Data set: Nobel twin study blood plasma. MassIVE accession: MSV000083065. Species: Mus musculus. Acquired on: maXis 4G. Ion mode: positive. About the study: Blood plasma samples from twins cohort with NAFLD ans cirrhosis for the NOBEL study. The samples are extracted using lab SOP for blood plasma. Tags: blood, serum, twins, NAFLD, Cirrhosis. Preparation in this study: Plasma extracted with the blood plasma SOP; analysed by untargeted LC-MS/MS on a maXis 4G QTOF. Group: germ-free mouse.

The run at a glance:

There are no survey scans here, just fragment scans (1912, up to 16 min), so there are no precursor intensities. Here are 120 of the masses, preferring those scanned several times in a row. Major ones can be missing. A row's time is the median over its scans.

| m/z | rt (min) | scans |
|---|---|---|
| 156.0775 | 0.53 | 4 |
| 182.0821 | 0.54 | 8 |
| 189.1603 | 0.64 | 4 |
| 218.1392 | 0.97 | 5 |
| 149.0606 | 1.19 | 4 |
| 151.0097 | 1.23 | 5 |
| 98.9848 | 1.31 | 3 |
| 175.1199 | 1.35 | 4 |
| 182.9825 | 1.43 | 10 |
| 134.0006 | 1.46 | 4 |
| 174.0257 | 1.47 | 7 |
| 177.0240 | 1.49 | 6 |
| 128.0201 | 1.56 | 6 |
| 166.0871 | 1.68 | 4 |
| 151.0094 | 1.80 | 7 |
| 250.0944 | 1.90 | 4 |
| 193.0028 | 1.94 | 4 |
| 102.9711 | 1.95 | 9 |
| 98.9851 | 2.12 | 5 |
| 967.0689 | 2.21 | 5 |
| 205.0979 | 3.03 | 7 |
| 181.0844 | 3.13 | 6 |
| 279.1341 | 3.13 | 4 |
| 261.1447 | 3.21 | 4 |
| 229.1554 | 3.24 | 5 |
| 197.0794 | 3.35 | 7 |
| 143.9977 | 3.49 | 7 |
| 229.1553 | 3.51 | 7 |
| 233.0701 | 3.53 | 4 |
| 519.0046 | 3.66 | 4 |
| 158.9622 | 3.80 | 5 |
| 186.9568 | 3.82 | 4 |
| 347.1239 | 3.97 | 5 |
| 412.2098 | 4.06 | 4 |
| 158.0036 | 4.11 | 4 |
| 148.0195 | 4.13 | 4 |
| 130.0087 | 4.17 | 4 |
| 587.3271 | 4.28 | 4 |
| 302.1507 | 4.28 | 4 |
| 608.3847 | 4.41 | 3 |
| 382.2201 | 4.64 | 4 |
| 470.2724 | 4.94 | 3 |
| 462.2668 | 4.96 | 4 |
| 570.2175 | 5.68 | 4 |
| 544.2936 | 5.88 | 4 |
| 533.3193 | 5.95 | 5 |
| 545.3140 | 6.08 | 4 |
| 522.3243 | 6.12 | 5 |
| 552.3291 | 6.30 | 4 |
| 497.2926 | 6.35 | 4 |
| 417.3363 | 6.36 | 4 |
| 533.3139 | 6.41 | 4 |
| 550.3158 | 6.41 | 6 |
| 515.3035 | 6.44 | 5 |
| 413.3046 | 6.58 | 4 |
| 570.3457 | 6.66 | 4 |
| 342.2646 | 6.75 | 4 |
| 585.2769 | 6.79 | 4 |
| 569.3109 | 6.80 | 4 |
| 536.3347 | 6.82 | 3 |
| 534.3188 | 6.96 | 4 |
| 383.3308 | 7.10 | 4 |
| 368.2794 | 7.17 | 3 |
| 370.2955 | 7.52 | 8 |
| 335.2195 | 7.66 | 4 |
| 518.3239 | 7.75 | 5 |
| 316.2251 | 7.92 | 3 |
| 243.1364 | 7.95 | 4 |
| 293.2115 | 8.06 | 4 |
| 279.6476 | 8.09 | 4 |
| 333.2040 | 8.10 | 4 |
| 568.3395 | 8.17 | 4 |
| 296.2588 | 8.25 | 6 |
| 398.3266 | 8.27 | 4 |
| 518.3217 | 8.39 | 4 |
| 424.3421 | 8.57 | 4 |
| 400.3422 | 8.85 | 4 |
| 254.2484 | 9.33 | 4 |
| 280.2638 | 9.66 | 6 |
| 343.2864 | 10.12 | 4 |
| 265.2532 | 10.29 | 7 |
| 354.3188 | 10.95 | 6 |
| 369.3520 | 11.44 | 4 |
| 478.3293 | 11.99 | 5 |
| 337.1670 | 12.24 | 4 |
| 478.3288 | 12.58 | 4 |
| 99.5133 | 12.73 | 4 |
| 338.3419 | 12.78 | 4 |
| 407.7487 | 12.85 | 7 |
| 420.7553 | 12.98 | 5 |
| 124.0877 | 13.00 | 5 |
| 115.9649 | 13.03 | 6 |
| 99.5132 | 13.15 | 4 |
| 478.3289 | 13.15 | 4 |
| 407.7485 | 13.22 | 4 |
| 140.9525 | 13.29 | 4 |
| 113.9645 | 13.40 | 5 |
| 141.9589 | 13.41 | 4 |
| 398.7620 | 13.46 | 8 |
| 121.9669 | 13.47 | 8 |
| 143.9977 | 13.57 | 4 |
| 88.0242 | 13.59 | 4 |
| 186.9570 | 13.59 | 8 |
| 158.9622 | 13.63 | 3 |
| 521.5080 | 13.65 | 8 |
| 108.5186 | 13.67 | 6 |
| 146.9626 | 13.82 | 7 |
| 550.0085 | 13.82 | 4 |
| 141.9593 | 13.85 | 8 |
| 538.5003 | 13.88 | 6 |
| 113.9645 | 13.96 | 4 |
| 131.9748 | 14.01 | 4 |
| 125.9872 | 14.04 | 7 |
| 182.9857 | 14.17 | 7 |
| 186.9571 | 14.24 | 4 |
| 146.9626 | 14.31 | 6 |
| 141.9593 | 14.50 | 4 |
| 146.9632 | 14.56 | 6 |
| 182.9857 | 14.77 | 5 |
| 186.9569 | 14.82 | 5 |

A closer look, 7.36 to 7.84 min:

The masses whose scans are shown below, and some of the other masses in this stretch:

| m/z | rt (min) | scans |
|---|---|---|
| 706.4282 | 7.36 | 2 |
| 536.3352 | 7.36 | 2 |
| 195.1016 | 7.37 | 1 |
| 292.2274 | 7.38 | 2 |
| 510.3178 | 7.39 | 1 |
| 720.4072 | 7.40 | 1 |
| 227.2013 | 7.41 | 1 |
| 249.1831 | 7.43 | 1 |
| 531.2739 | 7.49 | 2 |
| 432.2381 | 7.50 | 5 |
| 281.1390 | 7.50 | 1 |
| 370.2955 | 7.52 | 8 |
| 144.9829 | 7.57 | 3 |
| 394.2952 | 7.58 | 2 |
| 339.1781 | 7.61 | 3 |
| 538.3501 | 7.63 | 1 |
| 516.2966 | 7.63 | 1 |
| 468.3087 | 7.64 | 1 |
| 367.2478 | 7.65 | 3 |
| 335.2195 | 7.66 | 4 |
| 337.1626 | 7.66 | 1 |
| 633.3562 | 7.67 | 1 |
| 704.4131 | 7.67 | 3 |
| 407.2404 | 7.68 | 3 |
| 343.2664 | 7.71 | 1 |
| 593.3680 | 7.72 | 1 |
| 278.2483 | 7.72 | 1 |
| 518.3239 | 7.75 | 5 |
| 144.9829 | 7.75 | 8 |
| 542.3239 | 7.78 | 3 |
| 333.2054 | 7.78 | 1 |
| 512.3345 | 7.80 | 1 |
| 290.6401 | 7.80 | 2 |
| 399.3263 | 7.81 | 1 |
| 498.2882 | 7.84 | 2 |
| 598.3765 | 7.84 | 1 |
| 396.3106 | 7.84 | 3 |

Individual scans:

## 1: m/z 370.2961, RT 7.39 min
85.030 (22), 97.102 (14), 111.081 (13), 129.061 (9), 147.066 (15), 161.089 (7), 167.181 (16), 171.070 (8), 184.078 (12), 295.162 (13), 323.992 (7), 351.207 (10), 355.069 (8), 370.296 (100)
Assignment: Tentative composition C21H40NO4+. A better scan would help confirm this.

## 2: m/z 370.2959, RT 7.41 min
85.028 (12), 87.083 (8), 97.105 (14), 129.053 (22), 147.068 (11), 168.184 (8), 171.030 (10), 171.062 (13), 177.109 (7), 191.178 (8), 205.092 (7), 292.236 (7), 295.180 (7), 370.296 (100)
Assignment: Tentative composition C21H40NO4+. A better scan would help confirm this.

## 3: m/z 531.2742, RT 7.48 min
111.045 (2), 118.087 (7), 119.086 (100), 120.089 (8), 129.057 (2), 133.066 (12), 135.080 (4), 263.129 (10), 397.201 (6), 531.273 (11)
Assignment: By mass alone: 119.086 C9H11+, 118.087 C5H12NO2+.

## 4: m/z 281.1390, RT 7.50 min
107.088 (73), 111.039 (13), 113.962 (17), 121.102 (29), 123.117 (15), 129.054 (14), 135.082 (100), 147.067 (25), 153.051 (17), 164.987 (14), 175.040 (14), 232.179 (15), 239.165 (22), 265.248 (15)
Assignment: Ion formula C15H21O5+; adduct and structure open. A better scan would help confirm this. Some main peaks are unassigned, so the spectrum may be mixed.

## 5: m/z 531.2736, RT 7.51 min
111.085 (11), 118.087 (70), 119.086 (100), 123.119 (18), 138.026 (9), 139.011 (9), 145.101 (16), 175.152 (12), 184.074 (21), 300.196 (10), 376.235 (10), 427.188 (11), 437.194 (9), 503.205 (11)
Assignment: By mass alone: 145.101 C11H13+, 119.086 C9H11+, 118.087 C5H12NO2+.

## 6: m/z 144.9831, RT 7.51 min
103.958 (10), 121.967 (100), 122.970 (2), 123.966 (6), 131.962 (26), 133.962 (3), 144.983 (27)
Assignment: Likely inorganic or metal-containing ion. A better scan would help confirm this. Confidence 0.63.

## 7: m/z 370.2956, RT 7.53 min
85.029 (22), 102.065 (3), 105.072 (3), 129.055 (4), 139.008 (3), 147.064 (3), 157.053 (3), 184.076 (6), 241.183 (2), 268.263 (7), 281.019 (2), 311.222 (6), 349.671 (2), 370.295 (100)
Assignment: Tentative composition C21H40NO4+. Confidence 0.85.
Fragment ions: 85.029 C4H5O2+; 129.055 C6H9O3+; 268.263 C17H34NO+; 311.222 C18H31O4+; 370.295 C21H40NO4+ precursor

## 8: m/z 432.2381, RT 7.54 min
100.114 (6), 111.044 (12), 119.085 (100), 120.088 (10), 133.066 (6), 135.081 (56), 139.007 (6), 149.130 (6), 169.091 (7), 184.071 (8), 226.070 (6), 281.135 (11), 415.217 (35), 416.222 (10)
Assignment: Tentative composition C24H34NO6+. Confidence 0.87.
Fragment ions: 111.044 C6H7O2+; 119.085 C9H11+; 133.066 C9H9O+; 135.081 C9H11O+

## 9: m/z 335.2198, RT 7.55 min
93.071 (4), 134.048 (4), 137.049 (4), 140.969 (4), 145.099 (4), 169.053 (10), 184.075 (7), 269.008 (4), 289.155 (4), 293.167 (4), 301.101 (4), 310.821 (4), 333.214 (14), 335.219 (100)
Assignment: By mass alone: 93.071 C7H9+.

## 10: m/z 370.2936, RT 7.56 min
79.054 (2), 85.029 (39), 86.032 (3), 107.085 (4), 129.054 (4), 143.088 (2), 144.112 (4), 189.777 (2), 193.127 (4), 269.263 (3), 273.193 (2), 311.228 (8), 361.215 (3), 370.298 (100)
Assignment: Tentative composition C21H40NO4+. A better scan would help confirm this. Confidence 0.83.
Fragment ions: 79.054 C6H7+; 85.029 C4H5O2+; 370.298 C21H40NO4+ precursor

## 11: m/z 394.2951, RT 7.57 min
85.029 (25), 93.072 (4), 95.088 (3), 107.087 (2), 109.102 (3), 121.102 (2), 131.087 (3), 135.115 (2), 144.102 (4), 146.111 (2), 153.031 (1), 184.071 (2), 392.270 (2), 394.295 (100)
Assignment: Ion formula C23H40NO4+; adduct and structure open. Confidence 0.99.
Fragment ions: 85.029 C4H5O2+; 109.102 C8H13+; 121.102 C9H13+; 131.087 C10H11+; 144.102 C7H14NO2+; 394.295 C23H40NO4+ precursor

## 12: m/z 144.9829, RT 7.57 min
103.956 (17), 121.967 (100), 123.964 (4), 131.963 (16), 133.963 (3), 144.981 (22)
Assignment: Likely inorganic or metal-containing ion. A better scan would help confirm this. Confidence 0.67.

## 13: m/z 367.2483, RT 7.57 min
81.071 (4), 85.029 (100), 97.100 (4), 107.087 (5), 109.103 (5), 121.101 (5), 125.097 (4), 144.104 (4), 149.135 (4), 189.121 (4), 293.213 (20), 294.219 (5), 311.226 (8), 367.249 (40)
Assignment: Tentative composition C21H35O5+. Confidence 0.72.
Fragment ions: 85.029 C4H5O2+; 121.101 C9H13+; 125.097 C8H13O+; 293.213 C18H29O3+; 367.249 C21H35O5+ precursor

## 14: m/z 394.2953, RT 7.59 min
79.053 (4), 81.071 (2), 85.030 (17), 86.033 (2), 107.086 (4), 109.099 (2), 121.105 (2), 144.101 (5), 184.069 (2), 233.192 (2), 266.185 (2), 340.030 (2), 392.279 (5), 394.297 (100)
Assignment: Tentative composition C23H40NO4+. Confidence 0.78.
Fragment ions: 81.071 C6H9+; 85.030 C4H5O2+; 107.086 C8H11+; 394.297 C23H40NO4+ precursor

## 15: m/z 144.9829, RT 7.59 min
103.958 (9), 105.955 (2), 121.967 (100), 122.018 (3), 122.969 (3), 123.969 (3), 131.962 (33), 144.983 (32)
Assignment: Likely inorganic or metal-containing ion. Confidence 0.80.

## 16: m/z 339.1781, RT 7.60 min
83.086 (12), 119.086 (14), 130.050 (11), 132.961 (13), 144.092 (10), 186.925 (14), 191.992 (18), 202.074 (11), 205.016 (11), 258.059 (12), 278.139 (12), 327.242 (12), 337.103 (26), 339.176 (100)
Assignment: By mass alone: 130.050 C5H8NO3+, 119.086 C9H11+, 83.086 C6H11+.

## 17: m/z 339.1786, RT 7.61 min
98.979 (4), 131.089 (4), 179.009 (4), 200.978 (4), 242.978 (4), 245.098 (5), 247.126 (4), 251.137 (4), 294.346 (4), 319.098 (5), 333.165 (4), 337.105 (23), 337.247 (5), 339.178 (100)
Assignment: Tentative composition C16H28NaO6+. Another ion of the same compound would help confirm this.

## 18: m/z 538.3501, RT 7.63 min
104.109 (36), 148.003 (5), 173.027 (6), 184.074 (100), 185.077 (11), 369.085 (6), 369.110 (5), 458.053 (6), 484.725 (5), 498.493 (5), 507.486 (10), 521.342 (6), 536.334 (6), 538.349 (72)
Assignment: C26H53NO8P+; most likely C26H52NO8P as [M+H]+. No structure assigned. Confidence 0.98. Class: Glycerophospholipids.
Fragment ions: 184.074 C5H15NO4P+; 538.349 C26H53NO8P+ precursor

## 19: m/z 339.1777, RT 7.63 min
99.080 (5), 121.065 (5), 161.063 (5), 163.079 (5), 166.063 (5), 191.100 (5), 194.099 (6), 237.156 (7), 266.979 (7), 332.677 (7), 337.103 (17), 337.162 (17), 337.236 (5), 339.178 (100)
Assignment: Ion formula C16H28NaO6+; adduct and structure open. Another ion of the same compound would help confirm this.

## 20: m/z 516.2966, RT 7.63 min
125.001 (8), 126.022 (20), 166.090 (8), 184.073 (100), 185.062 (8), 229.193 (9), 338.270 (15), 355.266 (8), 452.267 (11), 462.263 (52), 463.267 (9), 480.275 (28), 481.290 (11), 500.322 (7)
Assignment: Unassigned.

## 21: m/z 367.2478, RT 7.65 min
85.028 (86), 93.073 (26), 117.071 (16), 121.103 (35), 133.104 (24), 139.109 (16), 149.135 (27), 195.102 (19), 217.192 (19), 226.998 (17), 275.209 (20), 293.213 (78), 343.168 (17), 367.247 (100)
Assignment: Ion formula C21H35O5+; adduct and structure open.

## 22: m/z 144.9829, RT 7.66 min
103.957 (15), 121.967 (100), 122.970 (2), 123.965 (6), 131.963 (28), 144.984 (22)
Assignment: Likely inorganic or metal-containing ion. A better scan would help confirm this. Confidence 0.62.

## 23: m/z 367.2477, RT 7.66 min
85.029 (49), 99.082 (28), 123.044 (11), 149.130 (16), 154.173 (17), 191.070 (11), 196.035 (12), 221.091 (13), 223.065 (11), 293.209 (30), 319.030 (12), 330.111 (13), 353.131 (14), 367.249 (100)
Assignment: Tentative composition C21H35O5+.

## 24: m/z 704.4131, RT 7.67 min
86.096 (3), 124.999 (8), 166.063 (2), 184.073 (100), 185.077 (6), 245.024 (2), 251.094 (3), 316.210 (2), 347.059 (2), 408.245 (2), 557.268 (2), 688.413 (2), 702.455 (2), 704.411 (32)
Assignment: Tentative composition C35H63NO11P+. Confidence 0.62.

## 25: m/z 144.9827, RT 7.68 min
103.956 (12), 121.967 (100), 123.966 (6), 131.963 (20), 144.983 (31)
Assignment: Likely inorganic or metal-containing ion. A better scan would help confirm this. Confidence 0.63.

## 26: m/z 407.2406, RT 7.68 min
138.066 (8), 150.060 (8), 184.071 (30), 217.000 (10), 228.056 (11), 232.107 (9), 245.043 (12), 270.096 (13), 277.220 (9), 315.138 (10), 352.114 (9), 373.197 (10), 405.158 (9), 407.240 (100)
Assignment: By mass alone: 138.066 C6H8N3O+.

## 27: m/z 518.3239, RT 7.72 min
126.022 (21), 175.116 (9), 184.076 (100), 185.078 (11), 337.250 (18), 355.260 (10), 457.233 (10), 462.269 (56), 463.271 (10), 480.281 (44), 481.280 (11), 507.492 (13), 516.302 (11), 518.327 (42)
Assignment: A weak lead: LPC 18:3, C26H48NO7P, [M+H]+.

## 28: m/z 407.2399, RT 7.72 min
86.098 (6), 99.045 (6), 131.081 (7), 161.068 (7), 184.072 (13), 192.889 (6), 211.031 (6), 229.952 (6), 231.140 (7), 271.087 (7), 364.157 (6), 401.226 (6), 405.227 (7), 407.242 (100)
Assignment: By mass alone: 99.045 C5H7O2+, 86.098 C5H12N+.

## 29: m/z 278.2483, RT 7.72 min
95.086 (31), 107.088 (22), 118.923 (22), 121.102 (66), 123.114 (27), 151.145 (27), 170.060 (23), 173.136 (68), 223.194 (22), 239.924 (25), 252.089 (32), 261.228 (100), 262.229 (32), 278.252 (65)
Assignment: C18H32NO+; most likely C18H31NO as [M+H]+. No structure assigned. Some main peaks are unassigned, so the spectrum may be mixed.

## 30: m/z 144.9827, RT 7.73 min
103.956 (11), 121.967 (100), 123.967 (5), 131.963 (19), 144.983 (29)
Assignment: Likely inorganic or metal-containing ion. A better scan would help confirm this. Confidence 0.74.

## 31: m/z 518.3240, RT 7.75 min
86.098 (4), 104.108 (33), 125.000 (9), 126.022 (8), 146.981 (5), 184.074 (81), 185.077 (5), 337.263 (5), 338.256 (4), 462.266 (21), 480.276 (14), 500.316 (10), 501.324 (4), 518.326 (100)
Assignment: A weak lead: LPC 18:3, C26H48NO7P, [M+H]+. A better scan would help confirm this. Confidence 0.60.
Fragment ions: 104.108 C5H14NO+; 125.000 C2H6O4P+; 184.074 C5H15NO4P+; 462.266 C22H41NO7P+; 500.316 C26H47NO6P+; 518.326 C26H49NO7P+ precursor

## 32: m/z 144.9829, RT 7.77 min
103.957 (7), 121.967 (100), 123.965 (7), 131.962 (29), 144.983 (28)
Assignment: Likely inorganic or metal-containing ion. Confidence 0.80.

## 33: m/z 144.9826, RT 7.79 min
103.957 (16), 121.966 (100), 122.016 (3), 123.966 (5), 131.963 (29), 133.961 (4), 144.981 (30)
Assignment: Likely inorganic or metal-containing ion. Confidence 0.80.

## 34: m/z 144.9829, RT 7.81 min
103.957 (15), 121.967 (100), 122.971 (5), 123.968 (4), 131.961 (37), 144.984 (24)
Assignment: Likely inorganic or metal-containing ion. Confidence 0.80.

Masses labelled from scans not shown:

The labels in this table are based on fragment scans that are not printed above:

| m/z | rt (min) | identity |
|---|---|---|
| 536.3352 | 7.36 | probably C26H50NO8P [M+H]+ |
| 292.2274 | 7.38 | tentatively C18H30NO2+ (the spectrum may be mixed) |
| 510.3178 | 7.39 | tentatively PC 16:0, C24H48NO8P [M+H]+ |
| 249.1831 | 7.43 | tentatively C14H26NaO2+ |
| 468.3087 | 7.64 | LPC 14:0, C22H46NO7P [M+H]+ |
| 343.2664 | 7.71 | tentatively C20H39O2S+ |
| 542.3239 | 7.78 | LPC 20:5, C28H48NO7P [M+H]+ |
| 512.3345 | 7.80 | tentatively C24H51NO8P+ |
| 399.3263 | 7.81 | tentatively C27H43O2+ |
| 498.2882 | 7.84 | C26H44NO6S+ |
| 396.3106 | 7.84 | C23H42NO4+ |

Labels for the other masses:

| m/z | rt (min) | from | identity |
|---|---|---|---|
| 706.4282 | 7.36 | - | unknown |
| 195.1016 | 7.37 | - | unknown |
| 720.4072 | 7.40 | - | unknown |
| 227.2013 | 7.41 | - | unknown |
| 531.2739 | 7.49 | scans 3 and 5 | unknown |
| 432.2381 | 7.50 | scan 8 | tentatively C24H34NO6+ |
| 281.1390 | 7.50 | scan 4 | probably C15H21O5+ (the spectrum may be mixed) |
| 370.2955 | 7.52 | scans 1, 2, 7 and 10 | tentatively C21H40NO4+ |
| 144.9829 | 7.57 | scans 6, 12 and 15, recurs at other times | probably an inorganic or metal-containing ion (perhaps background, or a peak's tail) |
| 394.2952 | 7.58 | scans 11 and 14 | C23H40NO4+ |
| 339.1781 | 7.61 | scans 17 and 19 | tentatively C16H28NaO6+ |
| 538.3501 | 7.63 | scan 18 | probably C26H52NO8P [M+H]+ |
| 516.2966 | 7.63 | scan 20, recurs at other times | unknown (perhaps background, or a peak's tail) |
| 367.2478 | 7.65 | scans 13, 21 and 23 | tentatively C21H35O5+ |
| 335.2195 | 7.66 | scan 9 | unknown |
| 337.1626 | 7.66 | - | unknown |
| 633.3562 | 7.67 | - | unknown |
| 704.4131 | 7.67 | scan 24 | tentatively C35H63NO11P+ |
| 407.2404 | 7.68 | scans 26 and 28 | unknown |
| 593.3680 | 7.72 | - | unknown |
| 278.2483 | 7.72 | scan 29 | probably C18H31NO [M+H]+ (the spectrum may be mixed) |
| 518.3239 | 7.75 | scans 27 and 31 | tentatively LPC 18:3, C26H48NO7P [M+H]+ |
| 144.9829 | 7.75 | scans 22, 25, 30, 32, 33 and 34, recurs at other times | probably an inorganic or metal-containing ion (perhaps background, or a peak's tail) |
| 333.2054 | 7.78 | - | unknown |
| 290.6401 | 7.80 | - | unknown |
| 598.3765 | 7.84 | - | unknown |